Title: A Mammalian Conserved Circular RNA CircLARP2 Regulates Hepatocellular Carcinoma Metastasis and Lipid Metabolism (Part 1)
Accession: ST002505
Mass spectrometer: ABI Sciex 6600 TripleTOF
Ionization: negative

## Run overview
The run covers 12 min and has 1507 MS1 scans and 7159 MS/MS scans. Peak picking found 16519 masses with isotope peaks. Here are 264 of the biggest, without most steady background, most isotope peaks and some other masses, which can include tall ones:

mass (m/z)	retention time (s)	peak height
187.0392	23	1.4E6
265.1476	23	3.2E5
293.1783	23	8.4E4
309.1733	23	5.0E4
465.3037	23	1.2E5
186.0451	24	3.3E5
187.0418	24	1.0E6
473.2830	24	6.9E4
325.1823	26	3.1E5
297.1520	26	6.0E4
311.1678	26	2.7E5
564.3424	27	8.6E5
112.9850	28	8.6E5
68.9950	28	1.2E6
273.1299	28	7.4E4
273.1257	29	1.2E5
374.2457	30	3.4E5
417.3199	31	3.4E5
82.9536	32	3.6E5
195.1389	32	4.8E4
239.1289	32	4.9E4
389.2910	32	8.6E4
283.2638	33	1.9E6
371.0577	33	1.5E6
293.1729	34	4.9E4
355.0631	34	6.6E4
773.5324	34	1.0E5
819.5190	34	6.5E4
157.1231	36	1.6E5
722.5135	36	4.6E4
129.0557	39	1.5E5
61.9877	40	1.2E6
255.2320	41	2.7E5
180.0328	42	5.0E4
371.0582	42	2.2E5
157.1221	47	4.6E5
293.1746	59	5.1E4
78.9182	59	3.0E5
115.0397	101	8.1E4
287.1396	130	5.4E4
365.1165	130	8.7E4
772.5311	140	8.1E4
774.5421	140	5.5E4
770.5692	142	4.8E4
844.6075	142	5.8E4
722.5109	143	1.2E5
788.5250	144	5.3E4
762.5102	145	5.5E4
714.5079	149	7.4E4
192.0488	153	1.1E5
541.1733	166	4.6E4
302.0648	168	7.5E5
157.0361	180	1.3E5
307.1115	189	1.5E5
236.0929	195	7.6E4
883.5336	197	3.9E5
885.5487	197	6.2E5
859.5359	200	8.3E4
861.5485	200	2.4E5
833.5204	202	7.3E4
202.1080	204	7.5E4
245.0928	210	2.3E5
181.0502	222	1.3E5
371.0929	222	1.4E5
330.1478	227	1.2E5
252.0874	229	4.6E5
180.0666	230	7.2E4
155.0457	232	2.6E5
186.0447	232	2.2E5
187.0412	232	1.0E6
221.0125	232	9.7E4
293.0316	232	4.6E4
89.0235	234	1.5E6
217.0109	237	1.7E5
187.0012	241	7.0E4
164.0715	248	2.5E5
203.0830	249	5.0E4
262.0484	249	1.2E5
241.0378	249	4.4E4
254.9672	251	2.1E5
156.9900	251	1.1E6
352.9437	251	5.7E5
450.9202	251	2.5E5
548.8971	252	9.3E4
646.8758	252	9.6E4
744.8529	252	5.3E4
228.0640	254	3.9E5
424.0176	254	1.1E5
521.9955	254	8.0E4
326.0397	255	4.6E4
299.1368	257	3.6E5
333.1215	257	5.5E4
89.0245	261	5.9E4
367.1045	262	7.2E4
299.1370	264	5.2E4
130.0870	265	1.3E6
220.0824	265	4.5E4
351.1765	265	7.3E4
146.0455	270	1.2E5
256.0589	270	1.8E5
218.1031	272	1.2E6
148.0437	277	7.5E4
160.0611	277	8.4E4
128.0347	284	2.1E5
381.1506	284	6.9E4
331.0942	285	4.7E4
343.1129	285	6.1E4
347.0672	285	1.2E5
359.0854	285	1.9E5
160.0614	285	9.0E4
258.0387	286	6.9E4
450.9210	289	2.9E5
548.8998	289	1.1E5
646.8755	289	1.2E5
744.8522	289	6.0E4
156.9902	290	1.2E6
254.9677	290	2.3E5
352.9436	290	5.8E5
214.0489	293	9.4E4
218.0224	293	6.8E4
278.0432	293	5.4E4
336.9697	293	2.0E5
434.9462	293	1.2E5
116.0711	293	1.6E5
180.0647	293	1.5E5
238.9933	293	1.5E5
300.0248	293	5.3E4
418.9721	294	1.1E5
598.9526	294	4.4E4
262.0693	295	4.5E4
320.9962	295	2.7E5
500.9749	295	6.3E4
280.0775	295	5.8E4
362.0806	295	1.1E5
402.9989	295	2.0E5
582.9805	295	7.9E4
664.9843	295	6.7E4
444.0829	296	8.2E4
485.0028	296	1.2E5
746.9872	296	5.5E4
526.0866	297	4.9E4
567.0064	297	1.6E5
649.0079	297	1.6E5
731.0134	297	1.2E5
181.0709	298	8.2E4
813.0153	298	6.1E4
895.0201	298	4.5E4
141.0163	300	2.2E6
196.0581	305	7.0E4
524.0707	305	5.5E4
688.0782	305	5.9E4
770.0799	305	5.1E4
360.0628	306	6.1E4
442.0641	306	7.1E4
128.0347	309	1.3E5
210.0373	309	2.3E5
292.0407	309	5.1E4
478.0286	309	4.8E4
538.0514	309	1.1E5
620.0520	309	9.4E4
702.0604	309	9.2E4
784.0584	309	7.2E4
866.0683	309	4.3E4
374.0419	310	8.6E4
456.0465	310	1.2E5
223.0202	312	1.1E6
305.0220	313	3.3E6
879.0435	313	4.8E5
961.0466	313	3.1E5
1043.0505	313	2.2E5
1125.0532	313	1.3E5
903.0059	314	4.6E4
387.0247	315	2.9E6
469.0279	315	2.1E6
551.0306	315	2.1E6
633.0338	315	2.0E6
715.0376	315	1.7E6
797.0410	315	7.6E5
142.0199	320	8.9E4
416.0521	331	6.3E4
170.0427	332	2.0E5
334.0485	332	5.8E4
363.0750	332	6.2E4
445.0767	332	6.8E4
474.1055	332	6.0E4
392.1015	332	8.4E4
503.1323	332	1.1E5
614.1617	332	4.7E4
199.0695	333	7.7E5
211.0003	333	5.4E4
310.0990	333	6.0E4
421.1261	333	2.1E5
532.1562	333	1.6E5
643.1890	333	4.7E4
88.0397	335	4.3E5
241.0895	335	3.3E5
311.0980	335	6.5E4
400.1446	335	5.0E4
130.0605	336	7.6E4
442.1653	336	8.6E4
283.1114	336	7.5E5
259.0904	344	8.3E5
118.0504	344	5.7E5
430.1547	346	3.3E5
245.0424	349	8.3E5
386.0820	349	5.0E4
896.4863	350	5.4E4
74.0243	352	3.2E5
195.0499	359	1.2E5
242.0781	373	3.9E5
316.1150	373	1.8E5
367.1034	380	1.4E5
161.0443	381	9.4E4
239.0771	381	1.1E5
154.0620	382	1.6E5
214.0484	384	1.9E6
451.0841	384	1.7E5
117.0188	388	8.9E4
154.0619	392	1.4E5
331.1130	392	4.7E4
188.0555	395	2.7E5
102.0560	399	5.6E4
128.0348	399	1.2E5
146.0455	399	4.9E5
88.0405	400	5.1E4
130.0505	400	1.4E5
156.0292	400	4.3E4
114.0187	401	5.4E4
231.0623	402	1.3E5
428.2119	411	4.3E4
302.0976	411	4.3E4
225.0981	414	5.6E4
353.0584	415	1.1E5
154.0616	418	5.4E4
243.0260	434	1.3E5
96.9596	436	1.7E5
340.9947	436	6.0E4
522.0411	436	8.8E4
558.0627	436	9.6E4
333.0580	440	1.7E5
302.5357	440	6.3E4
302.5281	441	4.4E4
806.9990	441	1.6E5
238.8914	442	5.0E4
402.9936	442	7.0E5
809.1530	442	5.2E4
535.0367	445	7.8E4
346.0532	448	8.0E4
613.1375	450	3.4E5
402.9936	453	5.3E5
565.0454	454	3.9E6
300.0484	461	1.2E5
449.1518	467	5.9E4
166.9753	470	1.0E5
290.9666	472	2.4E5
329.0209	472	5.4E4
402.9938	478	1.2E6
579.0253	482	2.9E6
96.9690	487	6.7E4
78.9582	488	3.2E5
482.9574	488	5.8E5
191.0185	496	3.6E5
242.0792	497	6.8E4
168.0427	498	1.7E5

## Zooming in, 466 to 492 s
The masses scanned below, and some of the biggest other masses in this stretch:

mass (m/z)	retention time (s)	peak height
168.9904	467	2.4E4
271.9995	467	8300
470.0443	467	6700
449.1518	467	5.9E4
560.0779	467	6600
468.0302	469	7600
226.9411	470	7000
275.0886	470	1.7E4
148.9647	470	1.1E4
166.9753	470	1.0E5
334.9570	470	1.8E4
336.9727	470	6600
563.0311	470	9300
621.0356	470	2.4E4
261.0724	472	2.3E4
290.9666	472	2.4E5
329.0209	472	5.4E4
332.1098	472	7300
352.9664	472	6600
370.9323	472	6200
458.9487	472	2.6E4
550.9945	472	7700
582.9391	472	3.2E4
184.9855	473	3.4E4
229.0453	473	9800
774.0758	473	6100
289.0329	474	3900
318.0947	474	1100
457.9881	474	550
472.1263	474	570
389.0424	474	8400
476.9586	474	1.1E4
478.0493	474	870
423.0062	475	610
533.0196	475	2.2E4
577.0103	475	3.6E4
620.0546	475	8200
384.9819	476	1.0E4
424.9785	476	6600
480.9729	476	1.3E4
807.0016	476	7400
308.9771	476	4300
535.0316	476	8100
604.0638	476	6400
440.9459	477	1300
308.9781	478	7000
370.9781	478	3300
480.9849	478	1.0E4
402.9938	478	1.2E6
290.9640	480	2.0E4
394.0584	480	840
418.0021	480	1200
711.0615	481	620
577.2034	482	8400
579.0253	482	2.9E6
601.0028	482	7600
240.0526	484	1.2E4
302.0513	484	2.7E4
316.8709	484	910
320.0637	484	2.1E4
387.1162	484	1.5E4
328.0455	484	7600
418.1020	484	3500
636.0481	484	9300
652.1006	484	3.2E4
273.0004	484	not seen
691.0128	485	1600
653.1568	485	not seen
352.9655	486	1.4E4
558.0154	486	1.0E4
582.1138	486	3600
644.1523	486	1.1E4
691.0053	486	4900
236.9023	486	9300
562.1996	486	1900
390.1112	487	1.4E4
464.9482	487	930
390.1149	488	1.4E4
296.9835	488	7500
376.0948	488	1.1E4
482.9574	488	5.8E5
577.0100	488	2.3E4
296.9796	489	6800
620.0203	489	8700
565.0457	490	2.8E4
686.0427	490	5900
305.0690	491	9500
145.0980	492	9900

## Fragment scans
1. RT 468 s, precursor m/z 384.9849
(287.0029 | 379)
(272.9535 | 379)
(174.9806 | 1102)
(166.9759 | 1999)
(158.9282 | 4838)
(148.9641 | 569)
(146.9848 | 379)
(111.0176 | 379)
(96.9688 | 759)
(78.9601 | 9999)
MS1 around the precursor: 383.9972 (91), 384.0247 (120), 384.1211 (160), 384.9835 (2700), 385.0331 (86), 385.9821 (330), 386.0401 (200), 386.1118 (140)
Ion formula C9H11N2O11P2-; adduct and structure open. Confidence 0.99.
Peak formulas, by exact mass:
  m/z 174.9806 C5H4O5P-
  m/z 148.9641 C3H2O5P-
  m/z 96.9688 H2O4P-
  m/z 78.9601 O3P-

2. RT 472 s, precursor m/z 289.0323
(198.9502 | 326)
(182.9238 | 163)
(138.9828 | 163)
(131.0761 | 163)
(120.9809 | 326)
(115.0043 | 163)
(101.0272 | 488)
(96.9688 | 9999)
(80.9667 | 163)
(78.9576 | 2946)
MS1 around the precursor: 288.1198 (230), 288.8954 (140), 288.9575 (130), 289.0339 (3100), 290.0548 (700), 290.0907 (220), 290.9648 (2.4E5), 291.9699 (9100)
Ion formula C7H14O10P-; adduct and structure open. Confidence 1.00.
Peak formulas, by exact mass:
  m/z 96.9688 H2O4P-
  m/z 78.9576 O3P-

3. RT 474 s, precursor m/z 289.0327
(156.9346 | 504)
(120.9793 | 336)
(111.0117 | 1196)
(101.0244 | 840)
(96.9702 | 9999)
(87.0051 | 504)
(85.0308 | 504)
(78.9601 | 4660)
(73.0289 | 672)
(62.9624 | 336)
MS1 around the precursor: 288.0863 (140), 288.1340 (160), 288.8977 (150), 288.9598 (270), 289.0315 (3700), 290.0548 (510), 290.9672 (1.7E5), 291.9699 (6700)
Ion formula C7H14O10P-; adduct and structure open. Confidence 1.00. Likely class: Organooxygen compounds.
Peak formulas, by exact mass:
  m/z 101.0244 C4H5O3-
  m/z 96.9702 H2O4P-
  m/z 78.9601 O3P-
  m/z 73.0289 C3H5O2-

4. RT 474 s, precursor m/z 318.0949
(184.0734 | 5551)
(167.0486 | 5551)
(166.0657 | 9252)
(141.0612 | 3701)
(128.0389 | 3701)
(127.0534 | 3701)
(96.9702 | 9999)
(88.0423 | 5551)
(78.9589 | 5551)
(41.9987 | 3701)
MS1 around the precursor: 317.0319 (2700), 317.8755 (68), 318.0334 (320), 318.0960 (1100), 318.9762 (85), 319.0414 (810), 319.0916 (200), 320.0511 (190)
Best ion formula, uncertain: C11H16N3O8-. A better scan would help confirm this. Much of the strong signal is not assigned to this ion.

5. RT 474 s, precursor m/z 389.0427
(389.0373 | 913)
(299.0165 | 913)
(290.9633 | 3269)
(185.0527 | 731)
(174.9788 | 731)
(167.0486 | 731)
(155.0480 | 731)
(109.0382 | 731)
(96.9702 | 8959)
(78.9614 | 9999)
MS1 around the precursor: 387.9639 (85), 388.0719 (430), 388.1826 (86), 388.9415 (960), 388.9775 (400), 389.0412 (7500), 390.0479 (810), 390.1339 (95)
Best ion formula, uncertain: C10H18N2O10PS-. This ion alone may not settle the call.

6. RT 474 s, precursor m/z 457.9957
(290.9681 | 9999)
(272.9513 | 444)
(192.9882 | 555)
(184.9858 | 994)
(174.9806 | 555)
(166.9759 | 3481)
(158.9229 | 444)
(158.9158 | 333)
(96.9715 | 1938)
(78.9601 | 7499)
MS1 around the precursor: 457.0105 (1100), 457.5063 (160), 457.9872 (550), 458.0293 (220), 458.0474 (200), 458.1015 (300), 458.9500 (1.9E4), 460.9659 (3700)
Reads as inorganic or metal-containing ion. Confidence 0.80.

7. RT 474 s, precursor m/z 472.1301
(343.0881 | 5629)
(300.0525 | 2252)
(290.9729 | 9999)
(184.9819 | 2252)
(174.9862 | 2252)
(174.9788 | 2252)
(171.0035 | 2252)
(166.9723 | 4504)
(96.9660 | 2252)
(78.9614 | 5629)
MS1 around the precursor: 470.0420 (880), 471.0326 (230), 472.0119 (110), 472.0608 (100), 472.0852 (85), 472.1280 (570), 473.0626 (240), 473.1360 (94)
Mass differences fit C5H7NO3 to 343.0881.

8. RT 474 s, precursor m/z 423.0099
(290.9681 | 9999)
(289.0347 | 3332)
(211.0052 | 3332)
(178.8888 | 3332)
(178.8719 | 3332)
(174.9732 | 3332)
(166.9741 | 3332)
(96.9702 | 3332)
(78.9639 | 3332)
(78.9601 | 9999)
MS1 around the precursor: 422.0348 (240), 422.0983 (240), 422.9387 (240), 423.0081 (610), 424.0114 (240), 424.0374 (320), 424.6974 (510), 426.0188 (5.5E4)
Reads as inorganic or metal-containing ion. Confidence 0.65. The spectrum may be mixed.

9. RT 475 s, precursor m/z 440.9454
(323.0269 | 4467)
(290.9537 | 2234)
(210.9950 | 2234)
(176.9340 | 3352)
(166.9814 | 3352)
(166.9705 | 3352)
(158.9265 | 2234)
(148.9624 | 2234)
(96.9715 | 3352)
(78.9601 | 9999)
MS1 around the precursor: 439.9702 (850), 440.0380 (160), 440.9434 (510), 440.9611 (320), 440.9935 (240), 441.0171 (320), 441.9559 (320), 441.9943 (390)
Reads as inorganic or metal-containing ion. Confidence 0.65. The spectrum may be mixed.

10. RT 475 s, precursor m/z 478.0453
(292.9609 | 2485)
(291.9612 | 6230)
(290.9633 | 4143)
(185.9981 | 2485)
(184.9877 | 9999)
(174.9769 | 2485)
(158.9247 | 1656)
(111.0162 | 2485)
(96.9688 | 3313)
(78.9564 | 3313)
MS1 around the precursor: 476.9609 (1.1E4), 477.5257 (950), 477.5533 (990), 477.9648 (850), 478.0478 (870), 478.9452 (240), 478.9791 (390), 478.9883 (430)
Reads as inorganic or metal-containing ion. Confidence 0.65. The spectrum may be mixed.

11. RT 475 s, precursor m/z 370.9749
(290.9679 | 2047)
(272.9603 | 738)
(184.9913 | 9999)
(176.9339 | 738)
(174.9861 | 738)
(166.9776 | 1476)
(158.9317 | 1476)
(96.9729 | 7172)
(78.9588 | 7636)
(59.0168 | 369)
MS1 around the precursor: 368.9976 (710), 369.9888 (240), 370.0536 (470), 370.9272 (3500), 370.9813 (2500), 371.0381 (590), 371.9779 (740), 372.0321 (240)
Reads as inorganic or metal-containing ion. Confidence 0.65.

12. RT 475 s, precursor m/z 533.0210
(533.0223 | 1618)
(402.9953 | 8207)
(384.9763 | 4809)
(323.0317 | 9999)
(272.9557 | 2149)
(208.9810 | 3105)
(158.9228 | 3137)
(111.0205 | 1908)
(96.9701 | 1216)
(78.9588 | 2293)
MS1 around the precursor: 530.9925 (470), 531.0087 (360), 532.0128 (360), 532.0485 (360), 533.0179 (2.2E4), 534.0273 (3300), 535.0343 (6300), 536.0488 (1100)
C14H19N2O16P2-; most likely C14H20N2O16P2 as [M-H]-. No structure assigned. Confidence 0.99.
Peak formulas, by exact mass:
  m/z 533.0223 precursor
  m/z 402.9953 C9H13N2O12P2-
  m/z 96.9701 H2O4P-
  m/z 78.9588 O3P-
Chance of each structure for C14H20N2O16P2 [M-H]-:
  UDP-Ara4O, O=C1COC(OP(=O)(O)OP(=O)(O)OCC2OC(n3ccc(=O)[nH]c3=O)C(O)C2O)C(O)C1O 0.18
  none of these 0.82

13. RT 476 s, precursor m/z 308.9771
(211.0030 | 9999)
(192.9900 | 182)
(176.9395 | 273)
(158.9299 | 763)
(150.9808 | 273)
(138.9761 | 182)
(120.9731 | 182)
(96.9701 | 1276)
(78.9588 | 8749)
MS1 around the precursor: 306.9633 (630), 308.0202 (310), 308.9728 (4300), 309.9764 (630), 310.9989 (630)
Ion formula C5H11O11P2-; adduct and structure open. A better scan would help confirm this. Confidence 0.95.
Peak formulas, by exact mass:
  m/z 96.9701 H2O4P-
  m/z 78.9588 O3P-

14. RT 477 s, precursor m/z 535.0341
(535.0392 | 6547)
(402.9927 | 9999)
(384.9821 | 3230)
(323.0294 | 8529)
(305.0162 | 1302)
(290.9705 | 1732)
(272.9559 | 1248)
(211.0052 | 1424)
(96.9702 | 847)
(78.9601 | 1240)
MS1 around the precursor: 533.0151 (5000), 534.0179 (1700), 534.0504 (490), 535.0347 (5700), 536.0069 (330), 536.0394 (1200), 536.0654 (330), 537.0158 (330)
C14H21N2O16P2-; most likely C14H22N2O16P2 as [M-H]-. No structure assigned. Confidence 0.93. Likely class: Pyrimidine nucleotides. A better scan would help confirm this.
Peak formulas, by exact mass:
  m/z 535.0392 precursor
  m/z 402.9927 C9H13N2O12P2-
  m/z 96.9702 H2O4P-
  m/z 78.9601 O3P-

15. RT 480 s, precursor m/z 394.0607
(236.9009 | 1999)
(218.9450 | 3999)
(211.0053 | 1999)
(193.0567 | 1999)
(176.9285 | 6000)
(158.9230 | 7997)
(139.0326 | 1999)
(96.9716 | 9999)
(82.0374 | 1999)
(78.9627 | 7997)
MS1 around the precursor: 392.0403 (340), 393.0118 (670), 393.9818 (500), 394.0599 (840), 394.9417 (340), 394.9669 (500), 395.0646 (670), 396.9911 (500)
Reads as inorganic or metal-containing ion. Confidence 0.65.

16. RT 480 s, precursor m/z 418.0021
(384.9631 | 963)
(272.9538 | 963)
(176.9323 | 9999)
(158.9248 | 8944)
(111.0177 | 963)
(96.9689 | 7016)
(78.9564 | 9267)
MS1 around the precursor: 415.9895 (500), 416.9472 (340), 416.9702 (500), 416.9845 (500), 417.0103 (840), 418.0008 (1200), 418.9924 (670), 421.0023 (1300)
C9H14N3O12P2-; most likely C9H15N3O12P2 as [M-H]-. No structure assigned. Much of the strong signal is not assigned to this ion.

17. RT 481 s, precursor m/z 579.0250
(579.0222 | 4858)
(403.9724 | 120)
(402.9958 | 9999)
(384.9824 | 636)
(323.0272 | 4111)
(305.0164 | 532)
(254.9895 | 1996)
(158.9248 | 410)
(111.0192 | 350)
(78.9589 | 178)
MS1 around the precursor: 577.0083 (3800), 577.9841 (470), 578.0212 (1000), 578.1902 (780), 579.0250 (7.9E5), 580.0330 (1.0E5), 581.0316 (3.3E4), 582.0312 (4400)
C15H22N2O18P2, seen as [M-H]-. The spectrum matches Uridine 5'-diphosphoglucuronic acid, O=C(O)C1OC(OP(=O)(O)OP(=O)(O)OCC2OC(n3ccc(=O)[nH]c3=O)C(O)C2O)C(O)C(O)C1O (MSI level 2). Stereochemistry is not determined.
Peak formulas, by exact mass:
  m/z 579.0222 precursor
  m/z 111.0192 C4H3N2O2-
  m/z 78.9589 O3P-

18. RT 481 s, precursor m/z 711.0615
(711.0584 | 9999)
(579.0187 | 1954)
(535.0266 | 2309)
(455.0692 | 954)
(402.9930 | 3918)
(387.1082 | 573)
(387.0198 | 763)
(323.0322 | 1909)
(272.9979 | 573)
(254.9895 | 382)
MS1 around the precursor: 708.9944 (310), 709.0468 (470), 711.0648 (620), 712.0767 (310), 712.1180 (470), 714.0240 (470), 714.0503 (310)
Mass differences fit C5H8O4 to 579.0187, C6H8O6 to 535.0266.

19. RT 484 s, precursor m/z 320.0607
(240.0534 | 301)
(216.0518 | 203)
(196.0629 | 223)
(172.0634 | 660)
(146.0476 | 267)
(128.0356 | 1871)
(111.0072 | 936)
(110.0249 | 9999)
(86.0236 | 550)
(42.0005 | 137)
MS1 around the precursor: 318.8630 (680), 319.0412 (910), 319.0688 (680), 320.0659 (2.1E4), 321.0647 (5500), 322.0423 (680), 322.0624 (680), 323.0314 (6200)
C11H14NO10-; most likely C11H15NO10 as [M-H]-. No structure assigned. Confidence 1.00. Likely class: Carboxylic acids and derivatives.
Peak formulas, by exact mass:
  m/z 128.0356 C5H6NO3-
  m/z 111.0072 C5H3O3-
  m/z 110.0249 C5H4NO2-
  m/z 86.0236 C3H4NO2-
Chance of each structure for C11H15NO10 [M-H]-:
  O=C(O)CCC(NC(=O)CC(O)(CC(=O)O)C(=O)O)C(=O)O 0.47
  O=C(O)CCC(NC(=O)C(O)(CC(=O)O)CC(=O)O)C(=O)O 0.30
  none of these 0.23

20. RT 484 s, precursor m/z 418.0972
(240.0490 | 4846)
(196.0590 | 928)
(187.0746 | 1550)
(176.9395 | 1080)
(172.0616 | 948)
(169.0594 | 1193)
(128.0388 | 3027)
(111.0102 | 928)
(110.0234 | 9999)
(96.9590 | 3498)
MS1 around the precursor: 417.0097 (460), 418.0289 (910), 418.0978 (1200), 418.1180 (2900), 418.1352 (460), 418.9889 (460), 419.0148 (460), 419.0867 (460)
Not annotated. The spectrum may be mixed.

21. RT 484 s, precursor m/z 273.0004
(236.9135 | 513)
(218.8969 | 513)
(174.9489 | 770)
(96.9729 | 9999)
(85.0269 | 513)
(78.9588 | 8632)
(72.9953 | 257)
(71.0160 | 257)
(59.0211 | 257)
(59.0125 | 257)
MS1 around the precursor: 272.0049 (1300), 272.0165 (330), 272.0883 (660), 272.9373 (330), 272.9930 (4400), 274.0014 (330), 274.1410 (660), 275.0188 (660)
Reads as inorganic or metal-containing ion. Confidence 0.80.

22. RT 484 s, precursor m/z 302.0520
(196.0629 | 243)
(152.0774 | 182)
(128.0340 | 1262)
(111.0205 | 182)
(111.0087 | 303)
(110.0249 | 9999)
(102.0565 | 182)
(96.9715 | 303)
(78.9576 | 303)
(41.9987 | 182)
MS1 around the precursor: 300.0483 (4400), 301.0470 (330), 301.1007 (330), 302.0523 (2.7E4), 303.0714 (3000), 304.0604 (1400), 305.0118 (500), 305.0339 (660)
C11H12NO9-; most likely C11H13NO9 as [M-H]-. No structure assigned. Confidence 0.95. Likely class: Carboxylic acids and derivatives.
Peak formulas, by exact mass:
  m/z 128.0340 C5H6NO3-
  m/z 110.0249 C5H4NO2-
Chance of each structure for C11H13NO9 [M-H]-:
  O=C(O)CCC(C(=O)O)N1C(=O)CC(O)(CC(=O)O)C1=O 0.12
  O=C(O)C=C(CC(=O)NC(CCC(=O)O)C(=O)O)C(=O)O (in silico) 0.11
  none of these 0.77

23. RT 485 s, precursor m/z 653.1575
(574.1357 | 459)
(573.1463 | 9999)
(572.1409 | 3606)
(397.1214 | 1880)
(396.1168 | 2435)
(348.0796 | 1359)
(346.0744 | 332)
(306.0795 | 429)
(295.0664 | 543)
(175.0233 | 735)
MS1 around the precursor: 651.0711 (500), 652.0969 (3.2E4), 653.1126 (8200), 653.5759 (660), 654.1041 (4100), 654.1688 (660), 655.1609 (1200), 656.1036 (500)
Candidate ion formulas, none certain: C26H29N4O16- 0.14.

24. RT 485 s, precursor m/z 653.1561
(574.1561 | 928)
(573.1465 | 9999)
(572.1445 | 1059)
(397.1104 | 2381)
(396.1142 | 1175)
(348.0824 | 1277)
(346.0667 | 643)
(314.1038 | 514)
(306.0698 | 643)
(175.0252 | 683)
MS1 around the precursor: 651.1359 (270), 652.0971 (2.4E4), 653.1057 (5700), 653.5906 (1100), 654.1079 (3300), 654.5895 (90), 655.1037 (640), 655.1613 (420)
Candidate ion formulas, none certain: C26H29N4O16- 0.09.

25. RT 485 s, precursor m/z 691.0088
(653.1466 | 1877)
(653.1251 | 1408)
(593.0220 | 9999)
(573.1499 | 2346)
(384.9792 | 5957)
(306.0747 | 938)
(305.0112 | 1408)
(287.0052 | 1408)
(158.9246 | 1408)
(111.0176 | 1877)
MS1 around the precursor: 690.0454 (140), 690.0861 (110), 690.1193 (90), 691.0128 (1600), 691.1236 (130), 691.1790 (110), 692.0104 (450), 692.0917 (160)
C17H20F3N2O20P2-; most likely C15H20N2O18P2 as [M+CF3COO]-. No structure assigned. This ion alone may not settle the call. Confidence 0.80.

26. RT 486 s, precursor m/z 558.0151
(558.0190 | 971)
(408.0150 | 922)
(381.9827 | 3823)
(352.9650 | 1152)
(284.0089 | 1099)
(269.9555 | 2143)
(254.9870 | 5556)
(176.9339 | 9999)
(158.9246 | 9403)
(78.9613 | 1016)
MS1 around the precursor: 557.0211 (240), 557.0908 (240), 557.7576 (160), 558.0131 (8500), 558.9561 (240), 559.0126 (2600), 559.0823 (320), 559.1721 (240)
Reads as inorganic or metal-containing ion. Confidence 0.80.

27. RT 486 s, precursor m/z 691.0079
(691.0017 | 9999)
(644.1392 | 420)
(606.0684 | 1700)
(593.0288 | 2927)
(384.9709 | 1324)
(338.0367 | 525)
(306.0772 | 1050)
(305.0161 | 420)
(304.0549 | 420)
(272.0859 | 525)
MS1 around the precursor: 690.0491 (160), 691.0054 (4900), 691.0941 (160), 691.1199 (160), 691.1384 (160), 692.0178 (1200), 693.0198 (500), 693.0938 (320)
Best ion formula, uncertain: C17H20F3N2O20P2-. This ion alone may not settle the call.

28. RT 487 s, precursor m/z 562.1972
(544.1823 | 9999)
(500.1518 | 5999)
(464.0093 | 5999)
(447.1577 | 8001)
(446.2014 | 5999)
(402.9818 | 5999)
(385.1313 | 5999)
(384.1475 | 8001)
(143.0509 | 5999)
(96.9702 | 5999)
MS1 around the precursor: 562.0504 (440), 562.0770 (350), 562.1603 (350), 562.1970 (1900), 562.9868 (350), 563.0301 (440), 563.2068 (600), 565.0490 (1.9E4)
Mass differences fit H2O to 544.1823.

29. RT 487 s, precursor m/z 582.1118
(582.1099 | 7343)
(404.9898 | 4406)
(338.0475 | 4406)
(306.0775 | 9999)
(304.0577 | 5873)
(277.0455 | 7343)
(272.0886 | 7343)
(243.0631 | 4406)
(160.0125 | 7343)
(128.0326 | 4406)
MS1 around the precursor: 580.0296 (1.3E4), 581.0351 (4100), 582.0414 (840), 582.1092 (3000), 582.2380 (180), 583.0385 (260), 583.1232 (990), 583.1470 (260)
Unassigned.

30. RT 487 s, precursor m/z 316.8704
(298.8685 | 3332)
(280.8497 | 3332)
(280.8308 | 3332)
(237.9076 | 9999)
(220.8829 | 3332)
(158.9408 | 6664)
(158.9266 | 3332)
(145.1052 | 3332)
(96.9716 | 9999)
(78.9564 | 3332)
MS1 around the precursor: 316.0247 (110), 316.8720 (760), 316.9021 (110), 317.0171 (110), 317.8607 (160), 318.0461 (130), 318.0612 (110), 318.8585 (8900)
Reads as inorganic or metal-containing ion. Confidence 0.65.

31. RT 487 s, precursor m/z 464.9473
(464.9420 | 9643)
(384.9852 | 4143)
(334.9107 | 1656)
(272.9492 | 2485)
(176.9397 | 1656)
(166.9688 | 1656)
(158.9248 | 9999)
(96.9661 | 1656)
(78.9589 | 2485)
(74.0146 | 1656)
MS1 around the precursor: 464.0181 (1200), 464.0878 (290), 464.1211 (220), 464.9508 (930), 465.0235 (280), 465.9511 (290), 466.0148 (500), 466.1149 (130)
Reads as inorganic or metal-containing ion. Confidence 0.65.

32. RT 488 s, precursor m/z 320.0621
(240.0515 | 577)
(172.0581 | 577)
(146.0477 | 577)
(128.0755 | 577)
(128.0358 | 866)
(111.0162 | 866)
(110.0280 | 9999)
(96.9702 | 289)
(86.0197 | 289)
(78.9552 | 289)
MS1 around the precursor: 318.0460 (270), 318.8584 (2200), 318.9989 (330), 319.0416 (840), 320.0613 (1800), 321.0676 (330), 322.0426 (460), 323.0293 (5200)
Ion formula C11H14NO10-; adduct and structure open. This ion alone may not settle the call. Much of the strong signal is not assigned to this ion.

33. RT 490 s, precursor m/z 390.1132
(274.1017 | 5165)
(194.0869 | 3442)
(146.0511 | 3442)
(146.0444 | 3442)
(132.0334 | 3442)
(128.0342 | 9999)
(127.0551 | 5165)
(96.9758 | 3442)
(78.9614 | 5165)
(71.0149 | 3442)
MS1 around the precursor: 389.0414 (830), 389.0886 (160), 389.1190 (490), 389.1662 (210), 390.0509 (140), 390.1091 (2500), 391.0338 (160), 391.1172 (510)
C14H20N3O10-; most likely C14H21N3O10 as [M-H]-. No structure assigned. Confidence 0.87.
Peak formulas, by exact mass:
  m/z 274.1017 C10H16N3O6-
  m/z 146.0444 C5H8NO4-
  m/z 128.0342 C5H6NO3-
  m/z 127.0551 C10H7-
  m/z 71.0149 C3H3O2-
Chance of each structure for C14H21N3O10 [M-H]-:
  Glu-Glu-Asp, NC(CCC(=O)O)C(=O)NC(CCC(=O)O)C(=O)NC(CC(=O)O)C(=O)O 0.20
  none of these 0.80

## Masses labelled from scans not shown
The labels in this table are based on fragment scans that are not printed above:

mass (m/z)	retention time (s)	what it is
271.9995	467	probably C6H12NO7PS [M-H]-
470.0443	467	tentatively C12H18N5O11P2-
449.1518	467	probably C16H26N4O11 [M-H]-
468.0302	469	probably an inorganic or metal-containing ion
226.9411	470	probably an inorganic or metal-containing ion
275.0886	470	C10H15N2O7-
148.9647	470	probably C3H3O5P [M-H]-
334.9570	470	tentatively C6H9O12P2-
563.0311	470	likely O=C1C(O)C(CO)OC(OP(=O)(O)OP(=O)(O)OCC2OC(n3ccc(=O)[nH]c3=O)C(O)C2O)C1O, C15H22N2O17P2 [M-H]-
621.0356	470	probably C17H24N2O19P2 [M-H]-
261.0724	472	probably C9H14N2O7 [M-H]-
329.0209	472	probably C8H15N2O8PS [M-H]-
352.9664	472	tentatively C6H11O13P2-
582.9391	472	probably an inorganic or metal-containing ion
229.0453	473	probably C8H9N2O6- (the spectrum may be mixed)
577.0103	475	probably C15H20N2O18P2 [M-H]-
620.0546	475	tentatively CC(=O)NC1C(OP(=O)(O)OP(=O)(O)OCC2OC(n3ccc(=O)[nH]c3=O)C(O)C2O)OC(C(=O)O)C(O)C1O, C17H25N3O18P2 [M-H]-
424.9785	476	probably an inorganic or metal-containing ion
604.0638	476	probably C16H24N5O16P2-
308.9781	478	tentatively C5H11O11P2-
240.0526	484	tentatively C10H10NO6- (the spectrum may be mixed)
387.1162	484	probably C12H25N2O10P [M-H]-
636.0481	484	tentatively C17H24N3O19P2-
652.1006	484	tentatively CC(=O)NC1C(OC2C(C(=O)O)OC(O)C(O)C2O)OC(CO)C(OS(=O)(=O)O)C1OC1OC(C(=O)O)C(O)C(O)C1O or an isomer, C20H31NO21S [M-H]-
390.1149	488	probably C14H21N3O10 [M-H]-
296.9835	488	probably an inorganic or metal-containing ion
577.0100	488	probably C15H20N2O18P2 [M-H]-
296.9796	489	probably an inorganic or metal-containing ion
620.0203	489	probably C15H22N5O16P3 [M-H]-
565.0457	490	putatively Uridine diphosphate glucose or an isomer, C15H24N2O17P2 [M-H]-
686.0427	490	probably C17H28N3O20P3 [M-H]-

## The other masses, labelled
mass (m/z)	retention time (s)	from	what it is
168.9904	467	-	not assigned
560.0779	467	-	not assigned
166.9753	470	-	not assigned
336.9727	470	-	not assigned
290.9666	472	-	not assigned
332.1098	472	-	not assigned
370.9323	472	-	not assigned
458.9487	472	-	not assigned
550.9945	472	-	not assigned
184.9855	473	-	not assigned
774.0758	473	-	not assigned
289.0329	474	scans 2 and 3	C7H14O10P-
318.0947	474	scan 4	tentatively C11H16N3O8- (the spectrum may be mixed)
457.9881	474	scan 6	probably an inorganic or metal-containing ion
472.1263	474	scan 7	not assigned
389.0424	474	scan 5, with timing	probably [M+CH3COO]- of the molecule that gives 329.0209 (C8H15N2O8PS)
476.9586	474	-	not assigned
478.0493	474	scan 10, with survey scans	probably an isotope peak of 477.5424
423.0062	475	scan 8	probably an inorganic or metal-containing ion
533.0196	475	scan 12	probably C14H20N2O16P2 [M-H]-
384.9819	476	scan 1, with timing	C9H11N2O11P2-, probably an in-source fragment of the molecule that gives 535.0316 (C14H22N2O16P2)
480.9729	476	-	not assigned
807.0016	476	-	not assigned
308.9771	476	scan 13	probably C5H11O11P2-
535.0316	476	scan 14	probably C14H22N2O16P2 [M-H]-
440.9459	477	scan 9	probably an inorganic or metal-containing ion
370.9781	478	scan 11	probably an inorganic or metal-containing ion
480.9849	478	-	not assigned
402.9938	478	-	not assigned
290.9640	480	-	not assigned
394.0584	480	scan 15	probably an inorganic or metal-containing ion
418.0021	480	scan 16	probably C9H15N3O12P2 [M-H]- (the spectrum may be mixed)
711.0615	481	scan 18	not assigned
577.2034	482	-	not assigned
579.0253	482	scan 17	putatively Uridine 5'-diphosphoglucuronic acid or an isomer, C15H22N2O18P2 [M-H]-
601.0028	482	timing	probably [M+Na-2H]- of the molecule that gives 579.0253 (putatively Uridine 5'-diphosphoglucuronic acid or an isomer)
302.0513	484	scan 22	probably C11H13NO9 [M-H]-
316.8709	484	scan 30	probably an inorganic or metal-containing ion
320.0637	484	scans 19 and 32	probably C11H15NO10 [M-H]-
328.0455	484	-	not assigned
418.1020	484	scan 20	not assigned
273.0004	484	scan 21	probably an inorganic or metal-containing ion (not in the survey scan, so doubtful)
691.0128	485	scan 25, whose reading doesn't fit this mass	not assigned
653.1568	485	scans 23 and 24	not assigned
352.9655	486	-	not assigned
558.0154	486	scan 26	probably an inorganic or metal-containing ion
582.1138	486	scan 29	not assigned
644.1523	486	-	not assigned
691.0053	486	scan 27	tentatively C17H20F3N2O20P2-
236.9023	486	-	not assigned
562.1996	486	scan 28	not assigned
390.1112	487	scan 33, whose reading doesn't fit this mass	not assigned
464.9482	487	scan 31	probably an inorganic or metal-containing ion
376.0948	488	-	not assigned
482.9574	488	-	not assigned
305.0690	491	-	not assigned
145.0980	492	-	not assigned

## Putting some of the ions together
- At 472 s, 2 masses probably come from one molecule, C8H15N2O8PS: 329.0209 [M-H]- and 389.0424 [M+CH3COO]-.
- At 476 s, 2 masses probably come from one molecule, C14H22N2O16P2: 535.0316 [M-H]- and 384.9819 fragment.
- At 482 s, 2 masses probably come from one molecule, putatively Uridine 5'-diphosphoglucuronic acid or an isomer (C15H22N2O18P2): 579.0253 [M-H]- and 601.0028 [M+Na-2H]-.